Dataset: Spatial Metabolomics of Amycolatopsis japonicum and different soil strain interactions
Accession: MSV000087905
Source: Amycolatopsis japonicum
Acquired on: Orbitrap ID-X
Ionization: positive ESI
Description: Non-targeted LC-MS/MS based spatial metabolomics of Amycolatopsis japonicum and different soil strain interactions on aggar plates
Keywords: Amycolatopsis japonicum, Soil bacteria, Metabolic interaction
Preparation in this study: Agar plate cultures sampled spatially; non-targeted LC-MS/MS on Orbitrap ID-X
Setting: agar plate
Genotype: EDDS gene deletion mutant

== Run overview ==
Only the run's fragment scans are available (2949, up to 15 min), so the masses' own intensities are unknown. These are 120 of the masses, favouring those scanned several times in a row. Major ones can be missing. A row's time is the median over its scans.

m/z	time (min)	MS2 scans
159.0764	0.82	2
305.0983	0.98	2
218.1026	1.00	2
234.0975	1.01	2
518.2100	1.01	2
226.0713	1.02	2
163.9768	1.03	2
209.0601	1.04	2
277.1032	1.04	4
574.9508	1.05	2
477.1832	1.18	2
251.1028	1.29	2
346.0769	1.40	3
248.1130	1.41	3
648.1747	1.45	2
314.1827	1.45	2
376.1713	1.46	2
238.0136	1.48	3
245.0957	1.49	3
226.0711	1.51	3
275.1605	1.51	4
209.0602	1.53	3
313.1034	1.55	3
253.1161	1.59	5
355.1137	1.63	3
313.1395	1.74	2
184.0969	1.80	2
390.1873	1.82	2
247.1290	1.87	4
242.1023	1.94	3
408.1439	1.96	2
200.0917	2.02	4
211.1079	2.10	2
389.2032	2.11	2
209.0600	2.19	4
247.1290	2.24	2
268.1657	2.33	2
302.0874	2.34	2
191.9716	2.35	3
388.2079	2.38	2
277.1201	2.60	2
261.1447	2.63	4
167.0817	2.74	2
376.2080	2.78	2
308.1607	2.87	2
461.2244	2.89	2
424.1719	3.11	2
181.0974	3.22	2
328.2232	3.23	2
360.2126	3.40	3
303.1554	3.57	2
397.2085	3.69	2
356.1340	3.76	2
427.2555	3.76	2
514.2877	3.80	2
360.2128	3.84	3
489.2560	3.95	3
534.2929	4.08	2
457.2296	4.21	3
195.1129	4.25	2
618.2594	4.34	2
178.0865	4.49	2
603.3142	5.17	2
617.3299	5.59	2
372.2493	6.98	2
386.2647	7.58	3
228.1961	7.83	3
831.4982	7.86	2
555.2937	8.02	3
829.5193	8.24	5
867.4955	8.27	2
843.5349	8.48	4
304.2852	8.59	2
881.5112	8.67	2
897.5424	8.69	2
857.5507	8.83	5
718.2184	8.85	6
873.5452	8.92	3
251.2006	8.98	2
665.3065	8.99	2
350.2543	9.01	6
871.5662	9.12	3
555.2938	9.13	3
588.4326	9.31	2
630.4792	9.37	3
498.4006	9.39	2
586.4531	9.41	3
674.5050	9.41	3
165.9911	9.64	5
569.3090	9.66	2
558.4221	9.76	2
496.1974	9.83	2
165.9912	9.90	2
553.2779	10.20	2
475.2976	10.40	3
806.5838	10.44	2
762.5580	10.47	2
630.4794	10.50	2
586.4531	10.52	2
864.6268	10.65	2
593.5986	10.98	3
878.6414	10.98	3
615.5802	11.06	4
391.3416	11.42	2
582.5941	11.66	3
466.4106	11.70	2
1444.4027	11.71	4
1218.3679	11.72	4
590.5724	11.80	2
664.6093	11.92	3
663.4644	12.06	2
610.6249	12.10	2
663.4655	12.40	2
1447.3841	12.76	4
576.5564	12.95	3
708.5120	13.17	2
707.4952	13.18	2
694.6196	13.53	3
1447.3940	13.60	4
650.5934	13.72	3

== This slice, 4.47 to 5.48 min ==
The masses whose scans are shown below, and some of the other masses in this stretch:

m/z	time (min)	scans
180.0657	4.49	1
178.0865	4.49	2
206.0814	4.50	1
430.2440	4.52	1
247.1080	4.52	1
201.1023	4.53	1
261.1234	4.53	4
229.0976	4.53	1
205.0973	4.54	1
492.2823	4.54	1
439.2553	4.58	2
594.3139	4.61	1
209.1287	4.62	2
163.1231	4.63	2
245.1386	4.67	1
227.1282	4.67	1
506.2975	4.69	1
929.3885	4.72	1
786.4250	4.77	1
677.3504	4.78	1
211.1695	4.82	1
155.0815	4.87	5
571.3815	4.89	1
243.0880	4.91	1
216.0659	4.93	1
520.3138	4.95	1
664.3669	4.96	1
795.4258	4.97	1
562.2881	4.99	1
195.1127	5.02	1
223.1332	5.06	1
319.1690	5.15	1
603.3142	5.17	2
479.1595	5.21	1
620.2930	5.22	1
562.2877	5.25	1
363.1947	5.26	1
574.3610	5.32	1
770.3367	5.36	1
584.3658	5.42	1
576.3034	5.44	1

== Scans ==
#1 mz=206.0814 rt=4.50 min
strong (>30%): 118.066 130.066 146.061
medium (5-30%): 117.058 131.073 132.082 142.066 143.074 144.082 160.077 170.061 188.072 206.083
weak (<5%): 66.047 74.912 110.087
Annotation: [M+H]+ of C11H11NO3, probably Indolelactic acid, O=C(O)C(O)Cc1c[nH]c2ccccc12. This scan alone may not settle the call. Confidence 0.83.
Structure candidates for C11H11NO3 [M+H]+, most likely first: Indolelactic acid, O=C(O)C(O)Cc1c[nH]c2ccccc12 0.83; other 0.17
Assigned peaks: 118.066: C8H8N+ from *c1c[nH]c2ccccc12; 130.066: C9H8N+ indolylmethyl (quinolinium); 132.082: C9H10N+ from *Cc1c[nH]c2ccccc12; 144.082: C10H10N+ (CH2O3 lost); 206.083: C11H12NO3+ (precursor)

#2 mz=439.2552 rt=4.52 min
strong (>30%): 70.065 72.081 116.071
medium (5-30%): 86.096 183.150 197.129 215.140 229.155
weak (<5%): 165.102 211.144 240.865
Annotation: Ion C21H35N4O6+, likely [M+H]+ of C21H34N4O6; structure open. Confidence 0.83.
Assigned peaks: 70.065: C4H8N+; 72.081: C4H10N+; 86.096: C5H12N+; 116.071: C5H10NO2+; 183.150: C10H19N2O+; 197.129: C10H17N2O2+

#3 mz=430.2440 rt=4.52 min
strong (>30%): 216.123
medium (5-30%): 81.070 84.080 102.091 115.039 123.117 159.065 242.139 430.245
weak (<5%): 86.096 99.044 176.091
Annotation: Ion formula C21H36NO8+; adduct and structure open. Confidence 0.99. Class: Carboxylic acids and derivatives.
Assigned peaks: 81.070: C6H9+; 84.080: C5H10N+; 102.091: C5H12NO+; 115.039: C5H7O3+; 123.117: C9H15+; 159.065: C7H11O4+; 176.091: C7H14NO4+; 216.123: C10H18NO4+; 242.139: C12H20NO4+; 430.245: C21H36NO8+ (precursor)

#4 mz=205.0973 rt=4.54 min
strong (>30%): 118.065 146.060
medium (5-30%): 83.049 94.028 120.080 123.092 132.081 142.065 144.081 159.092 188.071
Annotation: Ion C11H13N2O2+, likely [M+H]+ of C11H12N2O2; structure open. Confidence 0.92. Class: Indoles and derivatives.
Assigned peaks: 83.049: C5H7O+; 94.028: C5H4NO+; 118.065: C8H8N+ (C3H5NO2 lost); 120.080: C8H10N+ (C3H3NO2 lost); 123.092: C7H11N2+ (C4H2O2 lost); 132.081: C9H10N+ (C2H3NO2 lost); 142.065: C10H8N+ (CH5NO2 lost); 144.081: C10H10N+ (CH3NO2 lost); 146.060: C9H8NO+ (C2H5NO lost); 159.092: C10H11N2+ (CH2O2 lost); 188.071: C11H10NO2+ (NH3 lost)

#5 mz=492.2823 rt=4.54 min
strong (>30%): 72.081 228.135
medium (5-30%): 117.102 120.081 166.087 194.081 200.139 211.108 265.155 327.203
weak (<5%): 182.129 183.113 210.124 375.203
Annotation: Ion C24H38N5O6+, likely [M+H]+ of C24H37N5O6; structure open. Confidence 1.00. Class: Polypeptides.
Structure candidates for C24H37N5O6 [M+H]+, most likely first: CC(C)C(N)C(=O)NC(CCC(N)=O)C(=O)NC(C(=O)NC(Cc1ccccc1)C(=O)O)C(C)C (in silico) 0.15; other 0.85
Assigned peaks: 72.081: C4H10N+; 117.102: C5H13N2O+; 120.081: C8H10N+; 166.087: C9H12NO2+; 182.129: C9H16N3O+; 183.113: C9H15N2O2+; 194.081: C10H12NO3+; 200.139: C9H18N3O2+; 211.108: C10H15N2O3+; 228.135: C10H18N3O3+; 265.155: C14H21N2O3+; 327.203: C15H27N4O4+

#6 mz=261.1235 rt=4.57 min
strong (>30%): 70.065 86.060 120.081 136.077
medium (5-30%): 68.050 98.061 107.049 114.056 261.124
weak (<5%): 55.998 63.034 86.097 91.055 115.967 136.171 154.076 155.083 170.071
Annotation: Ion C14H17N2O3+, likely [M+H]+ of C14H16N2O3; structure open. Confidence 0.87. Class: Carboxylic acids and derivatives. This scan alone may not settle the call.
Structure candidates for C14H16N2O3 [M+H]+, most likely first: cyclo(Phe-4-Hyp), O=C1C(Cc2ccccc2)N=C(O)C2CC(O)CN12 0.11; cyclo(tyrosyl-prolyl), O=C1NC(Cc2ccc(O)cc2)C(=O)N2CCCC12 0.06; cyclo(-L-Phe-D-6-Hyp), O=C1C(Cc2ccccc2)N=C(O)C2(O)CCCN12 0.06; other 0.77
Assigned peaks: 68.050: C4H6N+; 70.065: C4H8N+; 86.060: C4H8NO+; 91.055: C7H7+; 98.061: C5H8NO+; 107.049: C7H7O+; 114.056: C5H8NO2+; 120.081: C8H10N+; 261.124: C14H17N2O3+ (precursor)

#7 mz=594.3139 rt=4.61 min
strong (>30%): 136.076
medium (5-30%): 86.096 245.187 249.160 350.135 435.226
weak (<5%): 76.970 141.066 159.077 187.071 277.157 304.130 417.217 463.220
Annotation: Ion C28H44N5O9+, likely [M+H]+ of C28H43N5O9; structure open. Confidence 0.98.
Assigned peaks: 86.096: C5H12N+; 136.076: C8H10NO+; 249.160: C14H21N2O2+

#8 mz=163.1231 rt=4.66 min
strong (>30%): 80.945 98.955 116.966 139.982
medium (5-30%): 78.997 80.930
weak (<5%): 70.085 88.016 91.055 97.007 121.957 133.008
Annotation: Ion formula C10H15N2+; adduct and structure open. Possibly formed in the source. Much of the strong signal is not assigned to this ion.

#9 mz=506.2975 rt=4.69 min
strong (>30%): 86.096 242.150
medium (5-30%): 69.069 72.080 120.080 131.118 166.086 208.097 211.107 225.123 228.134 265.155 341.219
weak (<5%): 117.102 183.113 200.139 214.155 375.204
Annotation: Ion C25H40N5O6+, likely [M+H]+ of C25H39N5O6; structure open. Confidence 0.99. Class: Polypeptides.
Structure candidates for C25H39N5O6 [M+H]+, most likely first: CCC(C)C(N)C(=O)NC(CCC(N)=O)C(=O)NC(C(=O)NC(Cc1ccccc1)C(=O)O)C(C)C (in silico) 0.16; CC(C)CC(N)C(=O)NC(CCC(N)=O)C(=O)NC(C(=O)NC(Cc1ccccc1)C(=O)O)C(C)C (in silico) 0.03; other 0.81
Assigned peaks: 69.069: C5H9+; 72.080: C4H10N+; 86.096: C5H12N+; 117.102: C5H13N2O+; 120.080: C8H10N+; 131.118: C6H15N2O+; 166.086: C9H12NO2+; 183.113: C9H15N2O2+; 200.139: C9H18N3O2+; 208.097: C11H14NO3+; 211.107: C10H15N2O3+; 225.123: C11H17N2O3+; 228.134: C10H18N3O3+; 242.150: C11H20N3O3+; 265.155: C14H21N2O3+; 341.219: C16H29N4O4+

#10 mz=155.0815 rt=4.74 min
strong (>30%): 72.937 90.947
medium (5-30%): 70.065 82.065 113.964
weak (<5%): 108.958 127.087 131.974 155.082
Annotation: Ion formula probably C7H11N2O2+. Much of the strong signal is not assigned to this ion.

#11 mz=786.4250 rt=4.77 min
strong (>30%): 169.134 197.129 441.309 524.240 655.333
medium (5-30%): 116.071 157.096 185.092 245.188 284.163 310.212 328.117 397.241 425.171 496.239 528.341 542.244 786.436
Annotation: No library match. Formula: undetermined. Small ions: 157.096 C7H13N2O2+, 116.071 C5H10NO2+.

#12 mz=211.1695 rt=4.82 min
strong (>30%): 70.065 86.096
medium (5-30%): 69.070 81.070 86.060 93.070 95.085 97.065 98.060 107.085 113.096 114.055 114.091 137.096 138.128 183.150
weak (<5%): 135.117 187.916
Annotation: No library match. Formula: undetermined. Small ions: 138.128 C9H16N+, 137.096 C9H13O+, 113.096 C7H13O+, 107.085 C8H11+, 97.065 C6H9O+, 95.085 C7H11+, 93.070 C7H9+, 81.070 C6H9+, 69.070 C5H9+.

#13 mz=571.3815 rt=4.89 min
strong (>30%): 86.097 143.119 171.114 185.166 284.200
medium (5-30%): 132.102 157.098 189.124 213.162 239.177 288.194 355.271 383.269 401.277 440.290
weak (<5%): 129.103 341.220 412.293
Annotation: Ion C27H51N6O7+, likely [M+H]+ of C27H50N6O7; structure open. Confidence 0.98.
Assigned peaks: 86.097: C5H12N+; 129.103: C6H13N2O+; 132.102: C6H14NO2+; 284.200: C19H26NO+; 288.194: C16H24N4O+•; 383.269: C24H35N2O2+; 440.290: C26H38N3O3+

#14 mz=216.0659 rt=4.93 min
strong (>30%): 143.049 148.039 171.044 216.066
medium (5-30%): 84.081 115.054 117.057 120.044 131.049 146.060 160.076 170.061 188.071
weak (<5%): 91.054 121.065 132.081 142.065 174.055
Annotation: Ion C12H10NO3+, likely [M+H]+ of C12H9NO3; structure open. Confidence 0.86.
Assigned peaks: 91.054: C7H7+; 115.054: C9H7+; 117.057: C8H7N+•; 120.044: C7H6NO+ (C5H4O2 lost); 131.049: C9H7O+ (C3H3NO2 lost); 132.081: C9H10N+ (C3O3 lost); 142.065: C10H8N+ (C2H2O3 lost); 143.049: C10H7O+ (C2H3NO2 lost); 146.060: C9H8NO+ (C3H2O2 lost); 148.039: C8H6NO2+ (C4H4O lost); 160.076: C10H10NO+ (C2O2 lost); 170.061: C11H8NO+ (CH2O2 lost); 171.044: C11H7O2+ (CH3NO lost); 174.055: C10H8NO2+ (C2H2O lost); 188.071: C11H10NO2+ (CO lost); 216.066: C12H10NO3+ (precursor)

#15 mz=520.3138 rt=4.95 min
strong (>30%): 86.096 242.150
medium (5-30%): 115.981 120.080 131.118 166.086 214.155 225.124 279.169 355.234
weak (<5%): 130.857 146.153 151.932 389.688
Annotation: Ion C26H42N5O6+, likely [M+H]+ of C26H41N5O6; structure open. Confidence 0.99. Class: Polypeptides.
Structure candidates for C26H41N5O6 [M+H]+, most likely first: CC(C)CC(N)C(=O)NC(CCC(N)=O)C(=O)NC(CC(C)C)C(=O)NC(Cc1ccccc1)C(=O)O (in silico) 0.09; CCC(C)C(NC(=O)C(CCC(N)=O)NC(=O)C(N)CC(C)C)C(=O)NC(Cc1ccccc1)C(=O)O (in silico) 0.03; other 0.88
Assigned peaks: 86.096: C5H12N+; 120.080: C8H10N+; 131.118: C6H15N2O+; 166.086: C9H12NO2+; 214.155: C10H20N3O2+; 242.150: C11H20N3O3+; 279.169: C15H23N2O3+; 355.234: C17H31N4O4+

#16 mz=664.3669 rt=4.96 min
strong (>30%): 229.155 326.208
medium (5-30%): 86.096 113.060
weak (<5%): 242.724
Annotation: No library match. Formula: undetermined. Small ions: 113.060 C6H9O2+, 86.096 C5H12N+.

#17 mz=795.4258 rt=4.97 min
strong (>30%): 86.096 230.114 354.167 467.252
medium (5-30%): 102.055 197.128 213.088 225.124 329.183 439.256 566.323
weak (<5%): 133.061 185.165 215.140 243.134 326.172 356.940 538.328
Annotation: Ion C36H59N8O12+, likely [M+H]+ of C36H58N8O12; structure open. Confidence 0.73.
Assigned peaks: 86.096: C5H12N+; 102.055: C4H8NO2+; 185.165: C10H21N2O+; 197.128: C10H17N2O2+; 230.114: C10H12N7+; 243.134: C11H19N2O4+; 326.172: C16H20N7O+; 329.183: C15H21N8O+; 354.167: C17H20N7O2+; 439.256: C22H31N8O2+; 538.328: C31H44N3O5+; 566.323: C32H44N3O6+

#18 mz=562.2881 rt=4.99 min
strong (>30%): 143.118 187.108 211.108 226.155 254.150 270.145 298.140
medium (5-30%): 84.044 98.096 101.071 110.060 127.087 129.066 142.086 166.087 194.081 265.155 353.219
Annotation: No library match. Formula candidates: C27H40N5O8+, score 0.14. Small ions: 166.087 C9H12NO2+, 143.118 C7H15N2O+, 142.086 C7H12NO2+, 129.066 C5H9N2O2+, 127.087 C6H11N2O+, 110.060 C6H8NO+, 101.071 C4H9N2O+, 98.096 C6H12N+, 84.044 C4H6NO+.

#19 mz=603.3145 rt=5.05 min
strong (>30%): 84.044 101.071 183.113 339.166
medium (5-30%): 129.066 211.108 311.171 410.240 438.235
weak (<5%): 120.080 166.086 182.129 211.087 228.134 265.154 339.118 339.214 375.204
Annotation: Ion C29H43N6O8+, likely [M+H]+ of C29H42N6O8; structure open. Confidence 0.94. Class: Polypeptides.
Structure candidates for C29H42N6O8 [M+H]+, most likely first: CC(C)C(NC(=O)C(CCC(N)=O)NC(=O)C(NC(=O)C1CCC(=O)N1)C(C)C)C(=O)NC(Cc1ccccc1)C(=O)O (in silico) 0.20; other 0.80
Assigned peaks: 84.044: C4H6NO+; 101.071: C4H9N2O+; 129.066: C5H9N2O2+; 166.086: C9H12NO2+; 183.113: C9H15N2O2+; 211.108: C10H15N2O3+; 228.134: C10H18N3O3+; 311.171: C14H23N4O4+; 339.166: C15H23N4O5+; 410.240: C19H32N5O5+

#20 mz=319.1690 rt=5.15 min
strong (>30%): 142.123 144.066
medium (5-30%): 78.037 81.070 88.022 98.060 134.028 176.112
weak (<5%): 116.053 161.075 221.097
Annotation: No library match. Formula: undetermined. Small ions: 98.060 C5H8NO+, 81.070 C6H9+.

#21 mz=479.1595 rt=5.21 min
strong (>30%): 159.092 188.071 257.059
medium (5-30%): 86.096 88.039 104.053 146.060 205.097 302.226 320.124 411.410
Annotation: Ion C21H27N4O7S+, likely [M+H]+ of C21H26N4O7S; structure open. Confidence 0.99. Class: Polypeptides.
Structure candidates for C21H26N4O7S [M+H]+, most likely first: CSCCC(NC=O)C(=O)NC(CC(=O)O)C(=O)NC(Cc1c[nH]c2ccccc12)C(=O)O (in silico) 0.22; other 0.78
Assigned peaks: 86.096: C5H12N+; 88.039: C3H6NO2+; 104.053: C4H10NS+; 146.060: C9H8NO+; 159.092: C10H11N2+; 188.071: C11H10NO2+; 205.097: C11H13N2O2+; 320.124: C15H18N3O5+

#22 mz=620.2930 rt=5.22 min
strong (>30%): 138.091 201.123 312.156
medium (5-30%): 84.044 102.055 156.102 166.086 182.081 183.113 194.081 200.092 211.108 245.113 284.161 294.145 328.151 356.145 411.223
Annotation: Ion formula probably C29H42N5O10+. Confidence 0.65.
Assigned peaks: 84.044: C4H6NO+; 102.055: C4H8NO2+; 138.091: C8H12NO+; 156.102: C8H14NO2+; 166.086: C9H12NO2+; 182.081: C9H12NO3+; 183.113: C9H15N2O2+; 194.081: C10H12NO3+; 200.092: C9H14NO4+; 201.123: C9H17N2O3+; 211.108: C10H15N2O3+; 245.113: C10H17N2O5+; 294.145: C14H20N3O4+; 312.156: C14H22N3O5+; 356.145: C15H22N3O7+; 411.223: C19H31N4O6+

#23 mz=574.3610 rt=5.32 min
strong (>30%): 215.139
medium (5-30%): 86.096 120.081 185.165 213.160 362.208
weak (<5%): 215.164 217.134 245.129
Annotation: Ion C30H48N5O6+, likely [M+H]+ of C30H47N5O6; structure open. Confidence 0.99. Class: Polypeptides.
Assigned peaks: 86.096: C5H12N+; 120.081: C8H10N+; 185.165: C10H21N2O+; 213.160: C11H21N2O2+; 215.139: C10H19N2O3+; 217.134: C13H17N2O+

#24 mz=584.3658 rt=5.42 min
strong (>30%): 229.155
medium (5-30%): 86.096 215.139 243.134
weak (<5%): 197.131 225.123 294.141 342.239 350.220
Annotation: Ion C28H50N5O8+, likely [M+H]+ of C28H49N5O8; structure open. Confidence 0.91.
Assigned peaks: 86.096: C5H12N+; 215.139: C10H19N2O3+; 229.155: C11H21N2O3+; 243.134: C11H19N2O4+; 294.141: C9H20N5O6+; 342.239: C17H32N3O4+

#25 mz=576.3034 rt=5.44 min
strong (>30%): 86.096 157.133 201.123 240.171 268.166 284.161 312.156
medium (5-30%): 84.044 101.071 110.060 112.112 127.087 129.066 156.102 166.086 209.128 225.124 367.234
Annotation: Ion formula probably C28H42N5O8+. Confidence 0.51.
Assigned peaks: 84.044: C4H6NO+; 86.096: C5H12N+; 101.071: C4H9N2O+; 110.060: C6H8NO+; 112.112: C7H14N+; 127.087: C6H11N2O+; 129.066: C5H9N2O2+; 156.102: C8H14NO2+; 157.133: C8H17N2O+; 166.086: C9H12NO2+; 201.123: C9H17N2O3+; 209.128: C11H17N2O2+; 225.124: C11H17N2O3+; 240.171: C12H22N3O2+; 268.166: C13H22N3O3+; 284.161: C15H24O5+•; 312.156: C16H24O6+•; 367.234: C18H31N4O4+

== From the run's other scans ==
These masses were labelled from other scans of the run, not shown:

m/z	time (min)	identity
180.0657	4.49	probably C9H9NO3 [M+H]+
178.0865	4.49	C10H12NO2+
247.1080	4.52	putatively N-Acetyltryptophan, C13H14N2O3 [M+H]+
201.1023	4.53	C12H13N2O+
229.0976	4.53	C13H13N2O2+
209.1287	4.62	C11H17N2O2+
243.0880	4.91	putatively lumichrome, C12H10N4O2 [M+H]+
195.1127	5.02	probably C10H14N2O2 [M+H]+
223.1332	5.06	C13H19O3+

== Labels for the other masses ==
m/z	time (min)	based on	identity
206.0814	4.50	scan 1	likely Indolelactic acid, C11H11NO3 [M+H]+
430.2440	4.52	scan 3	C21H36NO8+
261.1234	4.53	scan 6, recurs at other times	probably C14H16N2O3 [M+H]+ (perhaps background, or a peak's tail)
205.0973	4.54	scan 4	probably C11H12N2O2 [M+H]+
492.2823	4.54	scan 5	probably C24H37N5O6 [M+H]+
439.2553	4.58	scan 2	probably C21H34N4O6 [M+H]+
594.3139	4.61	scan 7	probably C28H43N5O9 [M+H]+
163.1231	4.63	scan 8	probably C10H15N2+ (the spectrum may be mixed)
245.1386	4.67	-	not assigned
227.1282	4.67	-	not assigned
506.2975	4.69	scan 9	probably C25H39N5O6 [M+H]+
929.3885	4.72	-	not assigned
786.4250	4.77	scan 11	not assigned
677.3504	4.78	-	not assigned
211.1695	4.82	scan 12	not assigned
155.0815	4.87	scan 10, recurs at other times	tentatively C7H11N2O2+ (the spectrum may be mixed) (perhaps background, or a peak's tail)
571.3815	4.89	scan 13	probably C27H50N6O7 [M+H]+
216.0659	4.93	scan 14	probably C12H9NO3 [M+H]+
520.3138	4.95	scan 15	probably C26H41N5O6 [M+H]+
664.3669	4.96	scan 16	not assigned
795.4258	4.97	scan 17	probably C36H58N8O12 [M+H]+
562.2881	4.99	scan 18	not assigned
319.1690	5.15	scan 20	not assigned
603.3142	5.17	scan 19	probably C29H42N6O8 [M+H]+
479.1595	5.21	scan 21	probably C21H26N4O7S [M+H]+
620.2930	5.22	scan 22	tentatively C29H42N5O10+
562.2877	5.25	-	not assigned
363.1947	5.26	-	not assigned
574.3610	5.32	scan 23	probably C30H47N5O6 [M+H]+
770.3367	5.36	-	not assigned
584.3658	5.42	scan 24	probably C28H49N5O8 [M+H]+
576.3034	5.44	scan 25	tentatively C28H42N5O8+